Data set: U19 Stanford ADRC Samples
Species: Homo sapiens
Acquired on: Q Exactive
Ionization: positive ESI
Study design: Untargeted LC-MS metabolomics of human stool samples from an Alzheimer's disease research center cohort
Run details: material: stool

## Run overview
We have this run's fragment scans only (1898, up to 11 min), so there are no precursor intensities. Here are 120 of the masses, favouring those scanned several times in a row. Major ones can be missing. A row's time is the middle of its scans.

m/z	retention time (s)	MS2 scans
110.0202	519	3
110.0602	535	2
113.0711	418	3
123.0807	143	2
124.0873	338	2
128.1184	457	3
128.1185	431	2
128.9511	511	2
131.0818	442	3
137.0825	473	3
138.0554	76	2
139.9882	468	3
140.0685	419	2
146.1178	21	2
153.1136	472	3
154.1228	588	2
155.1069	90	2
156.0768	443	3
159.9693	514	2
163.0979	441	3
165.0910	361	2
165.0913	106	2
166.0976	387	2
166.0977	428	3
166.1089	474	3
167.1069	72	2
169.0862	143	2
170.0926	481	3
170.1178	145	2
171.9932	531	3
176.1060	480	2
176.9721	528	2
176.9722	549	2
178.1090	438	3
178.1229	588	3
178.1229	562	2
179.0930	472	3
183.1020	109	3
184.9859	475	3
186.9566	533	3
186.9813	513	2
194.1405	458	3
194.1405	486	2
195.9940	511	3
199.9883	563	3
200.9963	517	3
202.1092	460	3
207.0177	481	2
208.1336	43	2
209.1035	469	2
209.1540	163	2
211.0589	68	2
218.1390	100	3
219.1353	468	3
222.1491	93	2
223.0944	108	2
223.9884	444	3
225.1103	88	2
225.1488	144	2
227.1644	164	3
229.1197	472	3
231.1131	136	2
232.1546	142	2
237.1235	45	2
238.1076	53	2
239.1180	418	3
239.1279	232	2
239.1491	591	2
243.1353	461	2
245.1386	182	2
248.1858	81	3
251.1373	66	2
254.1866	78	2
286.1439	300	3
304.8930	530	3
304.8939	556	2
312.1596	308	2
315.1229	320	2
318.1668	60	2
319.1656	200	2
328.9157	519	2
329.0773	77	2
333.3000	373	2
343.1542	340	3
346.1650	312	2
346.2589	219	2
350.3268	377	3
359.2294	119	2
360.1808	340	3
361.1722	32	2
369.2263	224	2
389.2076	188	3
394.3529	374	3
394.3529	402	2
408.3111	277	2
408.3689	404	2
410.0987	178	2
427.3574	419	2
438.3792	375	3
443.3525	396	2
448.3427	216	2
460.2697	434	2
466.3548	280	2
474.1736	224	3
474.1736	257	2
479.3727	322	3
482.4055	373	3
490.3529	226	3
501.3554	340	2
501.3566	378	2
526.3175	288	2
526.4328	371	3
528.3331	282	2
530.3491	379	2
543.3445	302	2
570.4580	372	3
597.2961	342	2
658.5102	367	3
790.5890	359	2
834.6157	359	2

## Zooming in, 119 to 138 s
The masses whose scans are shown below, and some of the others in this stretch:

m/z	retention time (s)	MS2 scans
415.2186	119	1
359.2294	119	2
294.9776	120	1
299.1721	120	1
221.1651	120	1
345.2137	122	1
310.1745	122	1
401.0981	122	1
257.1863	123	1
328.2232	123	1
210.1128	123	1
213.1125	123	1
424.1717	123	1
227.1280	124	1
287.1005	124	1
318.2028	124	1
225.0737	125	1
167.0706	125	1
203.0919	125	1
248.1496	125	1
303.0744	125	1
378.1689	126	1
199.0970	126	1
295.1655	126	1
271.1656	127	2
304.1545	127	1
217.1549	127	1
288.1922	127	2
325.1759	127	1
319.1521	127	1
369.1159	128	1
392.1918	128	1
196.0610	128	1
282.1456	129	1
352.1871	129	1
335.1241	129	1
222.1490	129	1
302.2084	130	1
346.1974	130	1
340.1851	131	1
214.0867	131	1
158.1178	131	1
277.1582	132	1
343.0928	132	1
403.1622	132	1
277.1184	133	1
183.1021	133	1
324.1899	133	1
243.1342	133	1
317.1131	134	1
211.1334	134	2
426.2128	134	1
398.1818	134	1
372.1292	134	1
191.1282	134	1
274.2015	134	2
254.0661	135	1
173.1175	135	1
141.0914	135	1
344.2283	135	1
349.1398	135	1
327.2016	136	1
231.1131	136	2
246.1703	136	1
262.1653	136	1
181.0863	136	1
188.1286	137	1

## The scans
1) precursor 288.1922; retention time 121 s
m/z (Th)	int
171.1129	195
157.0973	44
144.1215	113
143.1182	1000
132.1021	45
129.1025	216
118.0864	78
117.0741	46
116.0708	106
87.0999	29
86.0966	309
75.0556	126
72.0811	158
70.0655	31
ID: Likely formula C13H25N3O4 ([M+H]+, ion C13H26N3O4+). Estimated probability 0.98.
Candidates for C13H25N3O4 [M+H]+, with the chance of each:
  0.23 Gly-Ile-Val, CCC(C)C(NC(=O)CN)C(=O)NC(C(=O)O)C(C)C
  0.07 Gly-Leu-Val, CC(C)CC(NC(=O)CN)C(=O)NC(C(=O)O)C(C)C
  0.70 something else
Peak assignments:
  171.1129 = C8H15N2O2+ loss of C5H11NO2
  157.0973 = C7H13N2O2+ loss of C6H13NO2
  143.1182 = C7H15N2O+ loss of C6H11NO3
  132.1021 = C6H14NO2+ loss of C7H12N2O2
  129.1025 = C6H13N2O+ loss of C7H13NO3
  118.0864 = C5H12NO2+ loss of C8H14N2O2
  116.0708 = C5H10NO2+ loss of C8H16N2O2
  86.0966 = C5H12N+
  75.0556 = C2H7N2O+
  72.0811 = C4H10N+

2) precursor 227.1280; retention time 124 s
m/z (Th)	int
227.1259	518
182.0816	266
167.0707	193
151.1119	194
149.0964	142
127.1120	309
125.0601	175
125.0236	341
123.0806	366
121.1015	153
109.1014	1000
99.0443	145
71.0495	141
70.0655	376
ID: Low-mass fragments fit 167.0707 C9H11O3+, 151.1119 C10H15O+, 149.0964 C10H13O+, 127.1120 C8H15O+, 125.0601 C7H9O2+, 125.0236 C6H5O3+, 123.0806 C8H11O+, 121.1015 C9H13+, 109.1014 C8H13+, 99.0443 C5H7O2+, 71.0495 C4H7O+, 70.0655 C4H8N+. Often a marker: 70.0655 (proline immonium); isomers are possible.

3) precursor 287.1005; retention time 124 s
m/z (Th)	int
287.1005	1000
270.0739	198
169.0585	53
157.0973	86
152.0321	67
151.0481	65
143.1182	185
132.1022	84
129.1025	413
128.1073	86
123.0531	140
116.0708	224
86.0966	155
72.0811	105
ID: [M+Na]+ of C13H16N2O4; best candidate, uncertain: Phenylacetylglutamine, NC(=O)CCC(NC(=O)Cc1ccccc1)C(=O)O. Estimated probability 0.65. Class: Carboxylic acids and derivatives.
Candidates for C13H16N2O4 [M+Na]+, with the chance of each:
  0.65 Phenylacetylglutamine, NC(=O)CCC(NC(=O)Cc1ccccc1)C(=O)O
  0.35 something else
Peak assignments:
  287.1005 = C13H16N2NaO4+ precursor
  270.0739 = C13H13NNaO4+ loss of NH3
  169.0585 = C5H10N2NaO3+ loss of C8H6O
  157.0973 = C7H13N2O2+ loss of C6H3NaO2
  152.0321 = C5H7NNaO3+ loss of C8H9NO
  151.0481 = C5H8N2NaO2+ loss of C8H8O2
  129.1025 = C6H13N2O+ loss of C7H3NaO3
  128.1073 = C7H14NO+ loss of C6H2NNaO3
  123.0531 = C4H8N2NaO+ loss of C9H8O3
  116.0708 = C5H10NO2+ loss of C8H6NNaO2
  86.0966 = C5H12N+
  72.0811 = C4H10N+

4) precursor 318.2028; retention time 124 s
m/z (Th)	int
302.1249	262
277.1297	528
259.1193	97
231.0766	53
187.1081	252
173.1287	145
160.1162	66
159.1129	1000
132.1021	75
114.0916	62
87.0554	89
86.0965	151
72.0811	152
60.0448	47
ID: Likely formula C14H27N3O5 ([M+H]+, ion C14H28N3O5+). Estimated probability 0.98.
Candidates for C14H27N3O5 [M+H]+, with the chance of each:
  0.06 Ser-Val-Leu, CC(C)CC(NC(=O)C(NC(=O)C(N)CO)C(C)C)C(=O)O
  0.06 Ser-Val-Ile, CCC(C)C(NC(=O)C(NC(=O)C(N)CO)C(C)C)C(=O)O
  0.88 something else
Peak assignments:
  187.1081 = C8H15N2O3+ loss of C6H13NO2
  173.1287 = C8H17N2O2+ loss of C6H11NO3
  159.1129 = C7H15N2O2+ loss of C7H13NO3
  132.1021 = C6H14NO2+ loss of C8H14N2O3
  114.0916 = C6H12NO+
  87.0554 = C3H7N2O+
  86.0965 = C5H12N+
  72.0811 = C4H10N+
  60.0448 = C2H6NO+

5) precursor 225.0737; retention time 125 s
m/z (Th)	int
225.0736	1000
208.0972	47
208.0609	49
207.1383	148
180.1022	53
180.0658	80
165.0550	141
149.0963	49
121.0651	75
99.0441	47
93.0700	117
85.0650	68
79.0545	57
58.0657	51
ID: Likely formula C9H14O5 ([M+Na]+, ion C9H14NaO5+). Estimated probability 0.75.
Peak assignments:
  225.0736 = C9H14NaO5+ precursor
  165.0550 = C9H9O3+
  121.0651 = C8H9O+
  99.0441 = C5H7O2+ loss of C4H7NaO3
  93.0700 = C7H9+ loss of C2H5NaO5
  85.0650 = C5H9O+ loss of C4H5NaO4
  79.0545 = C6H7+ loss of C3H7NaO5

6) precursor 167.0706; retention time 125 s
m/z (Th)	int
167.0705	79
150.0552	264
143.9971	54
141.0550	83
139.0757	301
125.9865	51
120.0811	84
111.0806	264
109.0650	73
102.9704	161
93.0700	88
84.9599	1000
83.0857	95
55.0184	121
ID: Composition C9H11O3+; not identified further. May be an in-source fragment. Some main peaks are unassigned, so the spectrum may be mixed.

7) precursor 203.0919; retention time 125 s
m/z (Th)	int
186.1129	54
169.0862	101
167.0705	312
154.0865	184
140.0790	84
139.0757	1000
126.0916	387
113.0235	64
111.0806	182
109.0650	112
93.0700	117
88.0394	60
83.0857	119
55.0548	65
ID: Comes out with scan 5, and the two masses fit one molecule, C9H14O5, as [M+Na]+ there and [M+H]+ here. The ion is then C9H15O5+.
Peak assignments:
  167.0705 = C9H11O3+ loss of 2 H2O
  139.0757 = C8H11O2+ loss of CH2O2 + H2O
  113.0235 = C5H5O3+ loss of C4H10O2
  111.0806 = C7H11O+ loss of C2H4O4
  109.0650 = C7H9O+ loss of C2H6O4
  93.0700 = C7H9+ loss of C2H6O5
  83.0857 = C6H11+ loss of C3H4O5
  55.0548 = C4H7+ loss of C5H8O5

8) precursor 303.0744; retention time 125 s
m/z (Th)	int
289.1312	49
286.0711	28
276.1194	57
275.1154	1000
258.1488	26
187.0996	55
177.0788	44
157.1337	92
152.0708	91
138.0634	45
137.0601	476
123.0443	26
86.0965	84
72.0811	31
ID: Comes out with scan 3, and the two masses fit one molecule, C13H16N2O4, as [M+Na]+ there and [M+K]+ here. That would make the ion C13H16KN2O4+.

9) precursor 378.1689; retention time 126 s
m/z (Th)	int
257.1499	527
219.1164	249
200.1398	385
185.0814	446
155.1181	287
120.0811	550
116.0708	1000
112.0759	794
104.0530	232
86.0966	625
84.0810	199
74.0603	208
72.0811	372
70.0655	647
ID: Low-mass fragments fit 155.1181 C8H15N2O+, 120.0811 C8H10N+, 116.0708 C5H10NO2+, 112.0759 C6H10NO+, 86.0966 C5H12N+, 84.0810 C5H10N+, 74.0603 C3H8NO+, 72.0811 C4H10N+, 70.0655 C4H8N+. Often a marker: 120.0811 (phenylalanine immonium), 86.0966 (leucine or isoleucine immonium), 84.0810 (lysine or pipecolate immonium); isomers are possible.

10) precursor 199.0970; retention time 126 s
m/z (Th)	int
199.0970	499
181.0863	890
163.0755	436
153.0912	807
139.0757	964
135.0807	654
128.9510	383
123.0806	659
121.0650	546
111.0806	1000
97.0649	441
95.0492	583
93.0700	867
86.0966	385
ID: Mass differences fit H2O to 181.0863, CH2O2 to 153.0912, C2H4O2 to 139.0757, CH2O2 + H2O to 135.0807. Low-mass fragments fit 139.0757 C8H11O2+, 135.0807 C9H11O+, 123.0806 C8H11O+, 121.0650 C8H9O+, 111.0806 C7H11O+, 97.0649 C6H9O+, 95.0492 C6H7O+, 93.0700 C7H9+.

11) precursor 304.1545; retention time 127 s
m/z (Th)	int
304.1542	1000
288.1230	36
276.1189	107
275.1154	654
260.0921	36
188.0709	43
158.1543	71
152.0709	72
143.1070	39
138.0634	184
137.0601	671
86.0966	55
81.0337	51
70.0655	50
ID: Likely formula C17H21NO4 ([M+H]+, ion C17H22NO4+). Estimated probability 0.76.
Peak assignments:
  304.1542 = C17H22NO4+ precursor
  288.1230 = C16H18NO4+ loss of CH4
  275.1154 = C15H17NO4+•
  260.0921 = C14H14NO4+ loss of C3H8
  188.0709 = C11H10NO2+ loss of C6H12O2
  152.0709 = C8H10NO2+ loss of C9H12O2
  143.1070 = C8H15O2+ loss of C9H7NO2
  137.0601 = C8H9O2+ loss of C9H13NO2
  86.0966 = C5H12N+
  81.0337 = C5H5O+
  70.0655 = C4H8N+

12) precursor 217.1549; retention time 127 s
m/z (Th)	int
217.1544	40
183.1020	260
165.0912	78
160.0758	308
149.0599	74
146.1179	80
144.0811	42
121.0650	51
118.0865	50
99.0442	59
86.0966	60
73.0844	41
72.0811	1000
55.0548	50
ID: Likely formula C10H20N2O3 ([M+H]+, ion C10H21N2O3+). Estimated probability 0.84.
Peak assignments:
  217.1544 = C10H21N2O3+ precursor
  146.1179 = C7H16NO2+ loss of C3H5NO
  121.0650 = C8H9O+
  118.0865 = C5H12NO2+ loss of C5H9NO
  99.0442 = C5H7O2+ loss of C5H14N2O
  86.0966 = C5H12N+ loss of C5H9NO3
  72.0811 = C4H10N+ loss of C6H11NO3
  55.0548 = C4H7+ loss of C6H14N2O3

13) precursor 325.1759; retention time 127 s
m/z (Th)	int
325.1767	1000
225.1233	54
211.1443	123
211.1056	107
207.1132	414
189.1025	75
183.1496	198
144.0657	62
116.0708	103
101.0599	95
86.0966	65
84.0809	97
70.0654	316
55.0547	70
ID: Ion formula probably C16H25N2O5+. A better scan would help confirm this. Estimated probability 0.80.
Peak assignments:
  325.1767 = C16H25N2O5+ precursor
  225.1233 = C11H17N2O3+ loss of C5H8O2
  211.1443 = C11H19N2O2+ loss of C5H6O3
  207.1132 = C11H15N2O2+ loss of C5H10O3
  189.1025 = C11H13N2O+ loss of C5H12O4
  183.1496 = C10H19N2O+ loss of C6H6O4
  144.0657 = C6H10NO3+ loss of C10H15NO2
  116.0708 = C5H10NO2+
  101.0599 = C5H9O2+
  86.0966 = C5H12N+
  84.0809 = C5H10N+
  70.0654 = C4H8N+
  55.0547 = C4H7+

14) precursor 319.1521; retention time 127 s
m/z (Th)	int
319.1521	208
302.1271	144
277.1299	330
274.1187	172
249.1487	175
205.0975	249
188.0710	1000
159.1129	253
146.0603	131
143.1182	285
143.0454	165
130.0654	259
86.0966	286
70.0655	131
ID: Ion formula probably C14H19N6O3+. A better scan would help confirm this. Estimated probability 0.75.
Peak assignments:
  319.1521 = C14H19N6O3+ precursor
  277.1299 = C13H17N4O3+ loss of CH2N2
  205.0975 = C11H13N2O2+ loss of C3H6N4O
  188.0710 = C11H10NO2+ loss of C3H9N5O
  159.1129 = C7H15N2O2+ loss of C7H4N4O
  146.0603 = C9H8NO+ loss of C5H11N5O2
  143.1182 = C7H15N2O+ loss of C7H4N4O2
  143.0454 = C5H7N2O3+ loss of C9H12N4
  130.0654 = C9H8N+ loss of C5H11N5O3
  86.0966 = C5H12N+
  70.0655 = C4H8N+

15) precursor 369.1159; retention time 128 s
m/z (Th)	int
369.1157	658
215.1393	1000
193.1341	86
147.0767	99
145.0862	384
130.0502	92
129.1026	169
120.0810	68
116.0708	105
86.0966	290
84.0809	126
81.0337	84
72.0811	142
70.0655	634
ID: Low-mass fragments fit 147.0767 C5H11N2O3+, 145.0862 C7H13O3+, 130.0502 C5H8NO3+, 129.1026 C6H13N2O+, 120.0810 C8H10N+, 116.0708 C5H10NO2+, 86.0966 C5H12N+, 84.0809 C5H10N+, 81.0337 C5H5O+, 72.0811 C4H10N+, 70.0655 C4H8N+. Often a marker: 86.0966 (leucine or isoleucine immonium), 70.0655 (proline immonium); isomers are possible. Candidate ion formulas, none certain: C13H25N2O6S2+ 0.09.

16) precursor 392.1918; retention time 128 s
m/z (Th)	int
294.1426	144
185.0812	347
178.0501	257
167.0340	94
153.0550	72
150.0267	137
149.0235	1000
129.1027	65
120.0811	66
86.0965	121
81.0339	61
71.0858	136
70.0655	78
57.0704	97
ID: Ion formula probably C17H30NO9+. Estimated probability 0.60.
Peak assignments:
  185.0812 = C9H13O4+
  178.0501 = C9H8NO3+
  167.0340 = C8H7O4+
  153.0550 = C8H9O3+
  149.0235 = C8H5O3+
  81.0339 = C5H5O+
  71.0858 = C5H11+
  57.0704 = C4H9+

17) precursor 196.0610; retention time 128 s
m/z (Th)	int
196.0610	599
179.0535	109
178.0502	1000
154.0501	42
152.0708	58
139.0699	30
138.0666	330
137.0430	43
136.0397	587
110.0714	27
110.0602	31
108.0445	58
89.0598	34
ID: Likely formula C9H9NO4 ([M+H]+, ion C9H10NO4+). Estimated probability 0.95.
Peak assignments:
  196.0610 = C9H10NO4+ precursor
  178.0502 = C9H8NO3+ loss of H2O
  154.0501 = C7H8NO3+ loss of C2H2O
  152.0708 = C8H10NO2+ loss of CO2
  136.0397 = C7H6NO2+ loss of C2H4O2
  108.0445 = C6H6NO+ loss of C3H4O3

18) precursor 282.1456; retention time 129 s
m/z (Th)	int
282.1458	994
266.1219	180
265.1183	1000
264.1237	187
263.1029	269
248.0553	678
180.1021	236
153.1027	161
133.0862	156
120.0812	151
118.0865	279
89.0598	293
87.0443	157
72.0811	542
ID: Comes out with scan 3, and together they fit one molecule, C13H16N2O4, as [M+Na]+ there and [M+NH4]+ here. From this scan alone: Mass differences fit NH3 to 265.1183, C5H7NO3 to 153.1027. Low-mass fragments fit 153.1027 C8H13N2O+, 133.0862 C6H13O3+, 120.0812 C8H10N+, 118.0865 C5H12NO2+, 89.0598 C4H9O2+, 87.0443 C4H7O2+, 72.0811 C4H10N+. Often a marker: 133.0862 (polyethylene glycol unit), 120.0812 (phenylalanine immonium), 89.0598 (polyethylene glycol unit); isomers are possible.

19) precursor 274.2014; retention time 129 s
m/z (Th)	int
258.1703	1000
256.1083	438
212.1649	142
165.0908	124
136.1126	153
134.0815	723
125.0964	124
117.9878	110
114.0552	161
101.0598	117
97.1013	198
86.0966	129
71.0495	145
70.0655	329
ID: Likely formula C14H27NO4 ([M+H]+, ion C14H28NO4+). Estimated probability 0.76.
Peak assignments:
  258.1703 = C13H24NO4+ loss of CH4
  212.1649 = C12H22NO2+ loss of C2H6O2
  136.1126 = C9H14N+
  134.0815 = C5H12NO3+ loss of C9H16O
  125.0964 = C8H13O+ loss of C6H15NO3
  114.0552 = C5H8NO2+ loss of C9H20O2
  101.0598 = C5H9O2+ loss of C9H19NO2
  97.1013 = C7H13+ loss of C7H15NO4
  86.0966 = C5H12N+ loss of C9H16O4
  71.0495 = C4H7O+
  70.0655 = C4H8N+

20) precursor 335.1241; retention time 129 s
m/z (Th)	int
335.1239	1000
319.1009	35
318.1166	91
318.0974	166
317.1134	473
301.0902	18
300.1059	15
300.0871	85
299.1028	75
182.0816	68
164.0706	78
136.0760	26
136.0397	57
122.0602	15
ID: Composition C16H19N2O6+; not identified further. Estimated probability 0.97.
Peak assignments:
  335.1239 = C16H19N2O6+ precursor
  318.0974 = C16H16NO6+ loss of NH3
  317.1134 = C16H17N2O5+ loss of H2O
  300.0871 = C16H14NO5+ loss of H2O + NH3
  299.1028 = C16H15N2O4+ loss of 2 H2O
  182.0816 = C9H12NO3+ loss of C7H7NO3
  164.0706 = C9H10NO2+ loss of C7H9NO4
  136.0760 = C8H10NO+ loss of C8H9NO5
  136.0397 = C7H6NO2+ loss of C9H13NO4

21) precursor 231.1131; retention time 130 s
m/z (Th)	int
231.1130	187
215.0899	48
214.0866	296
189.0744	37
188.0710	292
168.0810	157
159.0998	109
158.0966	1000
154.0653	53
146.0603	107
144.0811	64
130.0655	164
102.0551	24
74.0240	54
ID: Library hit: Tetrahydroharman-3-carboxylic acid; C13H14N2O2; [M+H]+; CC1NC(C(=O)O)Cc2c1[nH]c1ccccc21. Isomers are not excluded.
Peak assignments:
  231.1130 = C13H15N2O2+ precursor
  214.0866 = C13H12NO2+ loss of NH3
  188.0710 = C11H10NO2+ loss of C2H5N
  168.0810 = C12H10N+ loss of CH5NO2
  158.0966 = C11H12N+ loss of C2H3NO2
  154.0653 = C11H8N+ loss of C2H7NO2
  146.0603 = C9H8NO+ loss of C4H7NO
  144.0811 = C10H10N+ loss of C3H5NO2
  130.0655 = C9H8N+ indolylmethyl (quinolinium)
  102.0551 = C4H8NO2+ loss of C9H7N
  74.0240 = C2H4NO2+ loss of C11H11N

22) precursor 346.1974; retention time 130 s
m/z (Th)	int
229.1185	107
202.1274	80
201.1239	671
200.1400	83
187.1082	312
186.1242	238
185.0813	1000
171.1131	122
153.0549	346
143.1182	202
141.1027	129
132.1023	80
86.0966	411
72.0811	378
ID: Likely formula C15H27N3O6 ([M+H]+, ion C15H28N3O6+). Estimated probability 0.94.
Peak assignments:
  229.1185 = C10H17N2O4+ loss of C5H11NO2
  201.1239 = C9H17N2O3+ loss of C6H11NO3
  200.1400 = C9H18N3O2+ loss of C6H10O4
  187.1082 = C8H15N2O3+ loss of C7H13NO3
  186.1242 = C8H16N3O2+ loss of C7H12O4
  185.0813 = C9H13O4+ loss of C6H15N3O2
  171.1131 = C8H15N2O2+ loss of C7H13NO4
  153.0549 = C8H9O3+ loss of C7H19N3O3
  143.1182 = C7H15N2O+
  141.1027 = C7H13N2O+
  132.1023 = C6H14NO2+
  86.0966 = C5H12N+
  72.0811 = C4H10N+

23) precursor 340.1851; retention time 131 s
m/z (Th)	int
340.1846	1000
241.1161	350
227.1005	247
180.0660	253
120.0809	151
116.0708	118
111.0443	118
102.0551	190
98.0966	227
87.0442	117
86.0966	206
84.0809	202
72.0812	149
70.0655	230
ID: Likely formula C14H27N3O5 ([M+Na]+, ion C14H27N3NaO5+). A better scan would help confirm this. Estimated probability 0.75.
Peak assignments:
  340.1846 = C14H27N3NaO5+ precursor
  241.1161 = C9H18N2NaO4+ loss of C5H9NO
  227.1005 = C8H16N2NaO4+ loss of C6H11NO
  180.0660 = C9H10NO3+
  120.0809 = C8H10N+
  116.0708 = C5H10NO2+
  111.0443 = C6H7O2+
  102.0551 = C4H8NO2+
  98.0966 = C6H12N+
  87.0442 = C4H7O2+
  86.0966 = C5H12N+
  84.0809 = C5H10N+
  72.0812 = C4H10N+
  70.0655 = C4H8N+

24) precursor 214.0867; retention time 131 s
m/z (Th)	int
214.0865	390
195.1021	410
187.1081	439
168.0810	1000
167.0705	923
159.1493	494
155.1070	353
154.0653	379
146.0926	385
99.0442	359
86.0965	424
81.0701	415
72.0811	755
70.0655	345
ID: Appears at about the same time as scan 21, and the two masses fit one molecule, C13H14N2O2, as [M+H]+ there and [M+H-NH3]+ here. That would make the ion C13H12NO2+.

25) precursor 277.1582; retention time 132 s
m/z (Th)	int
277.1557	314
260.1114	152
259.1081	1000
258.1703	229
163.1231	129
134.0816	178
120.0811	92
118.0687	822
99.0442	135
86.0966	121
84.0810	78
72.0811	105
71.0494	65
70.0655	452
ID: Ion formula probably C12H25N2O3S+. Estimated probability 0.63. Class: Carboxylic acids and derivatives.
Peak assignments:
  277.1557 = C12H25N2O3S+ precursor
  163.1231 = C10H15N2+
  134.0816 = C5H12NO3+ loss of C7H13NS
  120.0811 = C8H10N+
  118.0687 = C5H12NS+ loss of C7H13NO3
  99.0442 = C5H7O2+ loss of C7H18N2OS
  86.0966 = C5H12N+ loss of C7H13NO3S
  84.0810 = C5H10N+ loss of C7H15NO3S
  72.0811 = C4H10N+
  71.0494 = C4H7O+
  70.0655 = C4H8N+

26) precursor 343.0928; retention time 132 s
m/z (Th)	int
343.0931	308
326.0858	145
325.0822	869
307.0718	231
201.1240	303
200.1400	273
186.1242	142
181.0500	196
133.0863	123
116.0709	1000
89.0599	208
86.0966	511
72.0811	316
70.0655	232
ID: Formula C17H14N2O6 ([M+H]+), rings plus double bonds: 12. No structure assigned.
Peak assignments:
  343.0931 = C17H15N2O6+ precursor
  325.0822 = C17H13N2O5+ loss of H2O
  307.0718 = C17H11N2O4+ loss of 2 H2O
  181.0500 = C9H9O4+ loss of C8H6N2O2
  70.0655 = C4H8N+

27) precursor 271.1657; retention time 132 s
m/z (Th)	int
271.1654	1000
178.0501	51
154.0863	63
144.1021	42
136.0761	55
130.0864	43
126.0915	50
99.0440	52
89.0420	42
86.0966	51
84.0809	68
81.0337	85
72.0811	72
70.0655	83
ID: Ion formula probably C13H23N2O4+. A better scan would help confirm this. Estimated probability 0.71.
Peak assignments:
  271.1654 = C13H23N2O4+ precursor
  154.0863 = C8H12NO2+ loss of C5H11NO2
  144.1021 = C7H14NO2+ loss of C6H9NO2
  136.0761 = C8H10NO+ loss of C5H13NO3
  130.0864 = C6H12NO2+ loss of C7H11NO2
  126.0915 = C7H12NO+ loss of C6H11NO3
  99.0440 = C5H7O2+ loss of C8H16N2O2
  86.0966 = C5H12N+ loss of C8H11NO4
  84.0809 = C5H10N+ loss of C8H13NO4
  81.0337 = C5H5O+ loss of C8H18N2O3
  72.0811 = C4H10N+ loss of C9H13NO4
  70.0655 = C4H8N+

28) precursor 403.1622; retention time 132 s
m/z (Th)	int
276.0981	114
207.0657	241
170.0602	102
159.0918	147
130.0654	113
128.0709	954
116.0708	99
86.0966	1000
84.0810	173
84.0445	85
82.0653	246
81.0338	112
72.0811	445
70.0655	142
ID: Low-mass fragments fit 159.0918 C10H11N2+, 130.0654 C9H8N+, 128.0709 C6H10NO2+, 116.0708 C5H10NO2+, 86.0966 C5H12N+, 84.0810 C5H10N+, 84.0445 C4H6NO+, 82.0653 C5H8N+, 81.0338 C5H5O+, 72.0811 C4H10N+, 70.0655 C4H8N+. Often a marker: 86.0966 (leucine or isoleucine immonium), 84.0810 (lysine or pipecolate immonium); isomers are possible. Candidate ion formulas, none certain: C19H23N4O6+ 0.20.

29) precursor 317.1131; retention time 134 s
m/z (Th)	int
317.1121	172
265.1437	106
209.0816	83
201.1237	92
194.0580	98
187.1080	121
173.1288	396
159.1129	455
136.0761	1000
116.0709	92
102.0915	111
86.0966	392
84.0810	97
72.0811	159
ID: Candidate ion formulas, none certain: C16H17N2O5+ 0.88. The first would be C16H16N2O5 as [M+H]+. Assuming C16H17N2O5+: peaks explained: 209.0816 C11H13O4+, 136.0761 C8H10NO+, 116.0709 C5H10NO2+, 84.0810 C5H10N+, 72.0811 C4H10N+.

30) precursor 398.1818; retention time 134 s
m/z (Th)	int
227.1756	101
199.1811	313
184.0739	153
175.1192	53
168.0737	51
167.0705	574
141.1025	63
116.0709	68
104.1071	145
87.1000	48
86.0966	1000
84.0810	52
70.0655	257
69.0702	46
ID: Composition C19H28NO8+; not identified further. Estimated probability 0.95.
Peak assignments:
  167.0705 = C9H11O3+
  69.0702 = C5H9+

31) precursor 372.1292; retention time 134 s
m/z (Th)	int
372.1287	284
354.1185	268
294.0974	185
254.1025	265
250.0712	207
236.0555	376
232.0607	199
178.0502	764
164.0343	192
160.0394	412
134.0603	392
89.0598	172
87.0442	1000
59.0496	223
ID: Composition C16H22NO9+; not identified further. Estimated probability 0.95.
Peak assignments:
  372.1287 = C16H22NO9+ precursor
  354.1185 = C16H20NO8+ loss of H2O
  294.0974 = C14H16NO6+ loss of C2H6O3
  254.1025 = C12H16NO5+ loss of C4H6O4
  250.0712 = C12H12NO5+ loss of C4H10O4
  236.0555 = C11H10NO5+ loss of C5H12O4
  178.0502 = C9H8NO3+ loss of C7H14O6
  164.0343 = C8H6NO3+
  160.0394 = C9H6NO2+
  134.0603 = C8H8NO+
  89.0598 = C4H9O2+
  87.0442 = C4H7O2+
  59.0496 = C3H7O+

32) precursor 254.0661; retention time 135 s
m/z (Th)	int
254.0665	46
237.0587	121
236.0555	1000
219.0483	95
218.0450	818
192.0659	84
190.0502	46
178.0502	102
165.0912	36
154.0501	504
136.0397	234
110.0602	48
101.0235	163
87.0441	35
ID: Likely formula C11H11NO6 ([M+H]+, ion C11H12NO6+). Estimated probability 0.99. Class: Benzene and substituted derivatives.
Candidates for C11H11NO6 [M+H]+, with the chance of each:
  0.49 5-(3-carboxypropanoylamino)-2-hydroxybenzoic acid, O=C(O)CCC(=O)Nc1ccc(O)c(C(=O)O)c1
  0.12 4-(3-carboxypropanoylamino)-2-hydroxybenzoic acid, O=C(O)CCC(=O)Nc1ccc(C(=O)O)c(O)c1
  0.39 something else
Peak assignments:
  254.0665 = C11H12NO6+ precursor
  236.0555 = C11H10NO5+ loss of H2O
  218.0450 = C11H8NO4+ loss of 2 H2O
  192.0659 = C10H10NO3+ loss of CH2O3
  190.0502 = C10H8NO3+ loss of CH2O2 + H2O
  178.0502 = C9H8NO3+ loss of C2H4O3
  154.0501 = C7H8NO3+ loss of C4H4O3
  136.0397 = C7H6NO2+ loss of C4H6O4
  110.0602 = C6H8NO+ loss of C5H4O5
  101.0235 = C4H5O3+ loss of C7H7NO3

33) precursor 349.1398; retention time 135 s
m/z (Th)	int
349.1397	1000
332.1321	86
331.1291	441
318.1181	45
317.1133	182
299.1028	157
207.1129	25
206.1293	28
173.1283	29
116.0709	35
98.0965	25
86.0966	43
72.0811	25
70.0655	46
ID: Likely formula C17H20N2O6 ([M+H]+, ion C17H21N2O6+). Estimated probability 0.85.
Peak assignments:
  349.1397 = C17H21N2O6+ precursor
  331.1291 = C17H19N2O5+ loss of H2O
  317.1133 = C16H17N2O5+ loss of CH4O
  299.1028 = C16H15N2O4+
  207.1129 = C11H15N2O2+ loss of C6H6O4
  116.0709 = C5H10NO2+
  98.0965 = C6H12N+
  86.0966 = C5H12N+
  72.0811 = C4H10N+
  70.0655 = C4H8N+

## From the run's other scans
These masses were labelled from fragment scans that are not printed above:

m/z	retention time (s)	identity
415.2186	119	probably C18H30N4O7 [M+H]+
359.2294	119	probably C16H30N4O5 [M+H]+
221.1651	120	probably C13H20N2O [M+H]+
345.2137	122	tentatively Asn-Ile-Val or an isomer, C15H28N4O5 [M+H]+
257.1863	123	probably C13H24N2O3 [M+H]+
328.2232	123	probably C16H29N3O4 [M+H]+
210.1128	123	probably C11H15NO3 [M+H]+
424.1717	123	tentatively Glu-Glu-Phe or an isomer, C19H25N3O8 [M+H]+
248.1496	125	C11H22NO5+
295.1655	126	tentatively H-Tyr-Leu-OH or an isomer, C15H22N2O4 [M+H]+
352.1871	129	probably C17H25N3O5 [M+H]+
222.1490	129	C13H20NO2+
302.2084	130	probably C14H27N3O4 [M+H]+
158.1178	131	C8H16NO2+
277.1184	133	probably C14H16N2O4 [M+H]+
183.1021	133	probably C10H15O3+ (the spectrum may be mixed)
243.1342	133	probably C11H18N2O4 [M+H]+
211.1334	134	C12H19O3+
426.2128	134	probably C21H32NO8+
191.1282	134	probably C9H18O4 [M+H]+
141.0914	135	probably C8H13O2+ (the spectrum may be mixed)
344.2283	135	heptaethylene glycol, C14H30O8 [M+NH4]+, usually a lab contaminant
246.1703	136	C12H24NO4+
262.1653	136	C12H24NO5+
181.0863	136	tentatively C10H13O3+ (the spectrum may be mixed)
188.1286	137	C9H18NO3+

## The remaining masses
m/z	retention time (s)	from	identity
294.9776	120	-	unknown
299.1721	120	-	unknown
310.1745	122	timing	probably [M+Na]+ of the molecule that gives 288.1922 (C13H25N3O4)
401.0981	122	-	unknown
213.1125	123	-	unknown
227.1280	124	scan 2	unknown
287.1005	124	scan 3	tentatively Phenylacetylglutamine, C13H16N2O4 [M+Na]+
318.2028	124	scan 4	probably C14H27N3O5 [M+H]+
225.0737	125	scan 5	probably C9H14O5 [M+Na]+
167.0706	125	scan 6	probably C9H11O3+ (the spectrum may be mixed)
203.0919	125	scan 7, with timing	probably [M+H]+ of the molecule that gives 225.0737 (C9H14O5)
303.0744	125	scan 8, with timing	probably [M+K]+ of the molecule that gives 287.1005 (tentatively Phenylacetylglutamine)
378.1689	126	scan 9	unknown
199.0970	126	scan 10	unknown
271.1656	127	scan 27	tentatively C13H23N2O4+
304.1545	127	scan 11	probably C17H21NO4 [M+H]+
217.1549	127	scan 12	probably C10H20N2O3 [M+H]+
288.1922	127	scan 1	probably C13H25N3O4 [M+H]+
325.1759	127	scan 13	tentatively C16H25N2O5+
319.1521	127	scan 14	tentatively C14H19N6O3+
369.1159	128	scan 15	unknown
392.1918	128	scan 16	tentatively C17H30NO9+
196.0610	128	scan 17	probably C9H9NO4 [M+H]+
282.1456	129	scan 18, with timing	probably [M+NH4]+ of the molecule that gives 287.1005 (tentatively Phenylacetylglutamine)
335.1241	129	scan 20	C16H19N2O6+
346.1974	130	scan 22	probably C15H27N3O6 [M+H]+
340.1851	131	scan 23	probably C14H27N3O5 [M+Na]+
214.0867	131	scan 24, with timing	probably [M+H-NH3]+ of the molecule that gives 231.1131 (putatively Tetrahydroharman-3-carboxylic acid)
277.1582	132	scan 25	tentatively C12H25N2O3S+
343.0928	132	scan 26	probably C17H14N2O6 [M+H]+
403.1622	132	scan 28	unknown
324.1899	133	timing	probably [M+Na]+ of the molecule that gives 302.2084 (C14H27N3O4)
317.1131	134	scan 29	unknown
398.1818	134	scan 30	C19H28NO8+
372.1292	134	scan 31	C16H22NO9+
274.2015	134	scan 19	probably C14H27NO4 [M+H]+
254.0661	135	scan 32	probably C11H11NO6 [M+H]+
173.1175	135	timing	probably [M+H-H2O]+ of the molecule that gives 191.1282 (C9H18O4)
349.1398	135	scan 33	probably C17H20N2O6 [M+H]+
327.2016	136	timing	probably [M+H]+ of the molecule that gives 344.2283 (heptaethylene glycol), usually a lab contaminant
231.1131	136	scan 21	putatively Tetrahydroharman-3-carboxylic acid, C13H14N2O2 [M+H]+

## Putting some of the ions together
- At 124 s, 3 masses probably come from one molecule, tentatively Phenylacetylglutamine (C13H16N2O4): 287.1005 [M+Na]+, 282.1456 [M+NH4]+ and 303.0744 [M+K]+.
- At 125 s, 2 masses probably come from one molecule, C9H14O5: 225.0737 [M+Na]+ and 203.0919 [M+H]+.
- At 127 s, 2 masses probably come from one molecule, C13H25N3O4: 288.1922 [M+H]+ and 310.1745 [M+Na]+.
- At 130 s, 2 masses probably come from one molecule, C14H27N3O4: 302.2084 [M+H]+ and 324.1899 [M+Na]+.
- At 134 s, 2 masses probably come from one molecule, C9H18O4: 191.1282 [M+H]+ and 173.1175 [M+H-H2O]+.
- At 135 s, 2 masses probably come from one molecule, heptaethylene glycol (C14H30O8), usually a lab contaminant: 344.2283 [M+NH4]+ and 327.2016 [M+H]+.
- At 136 s, 2 masses probably come from one molecule, putatively Tetrahydroharman-3-carboxylic acid (C13H14N2O2): 231.1131 [M+H]+ and 214.0867 [M+H-NH3]+.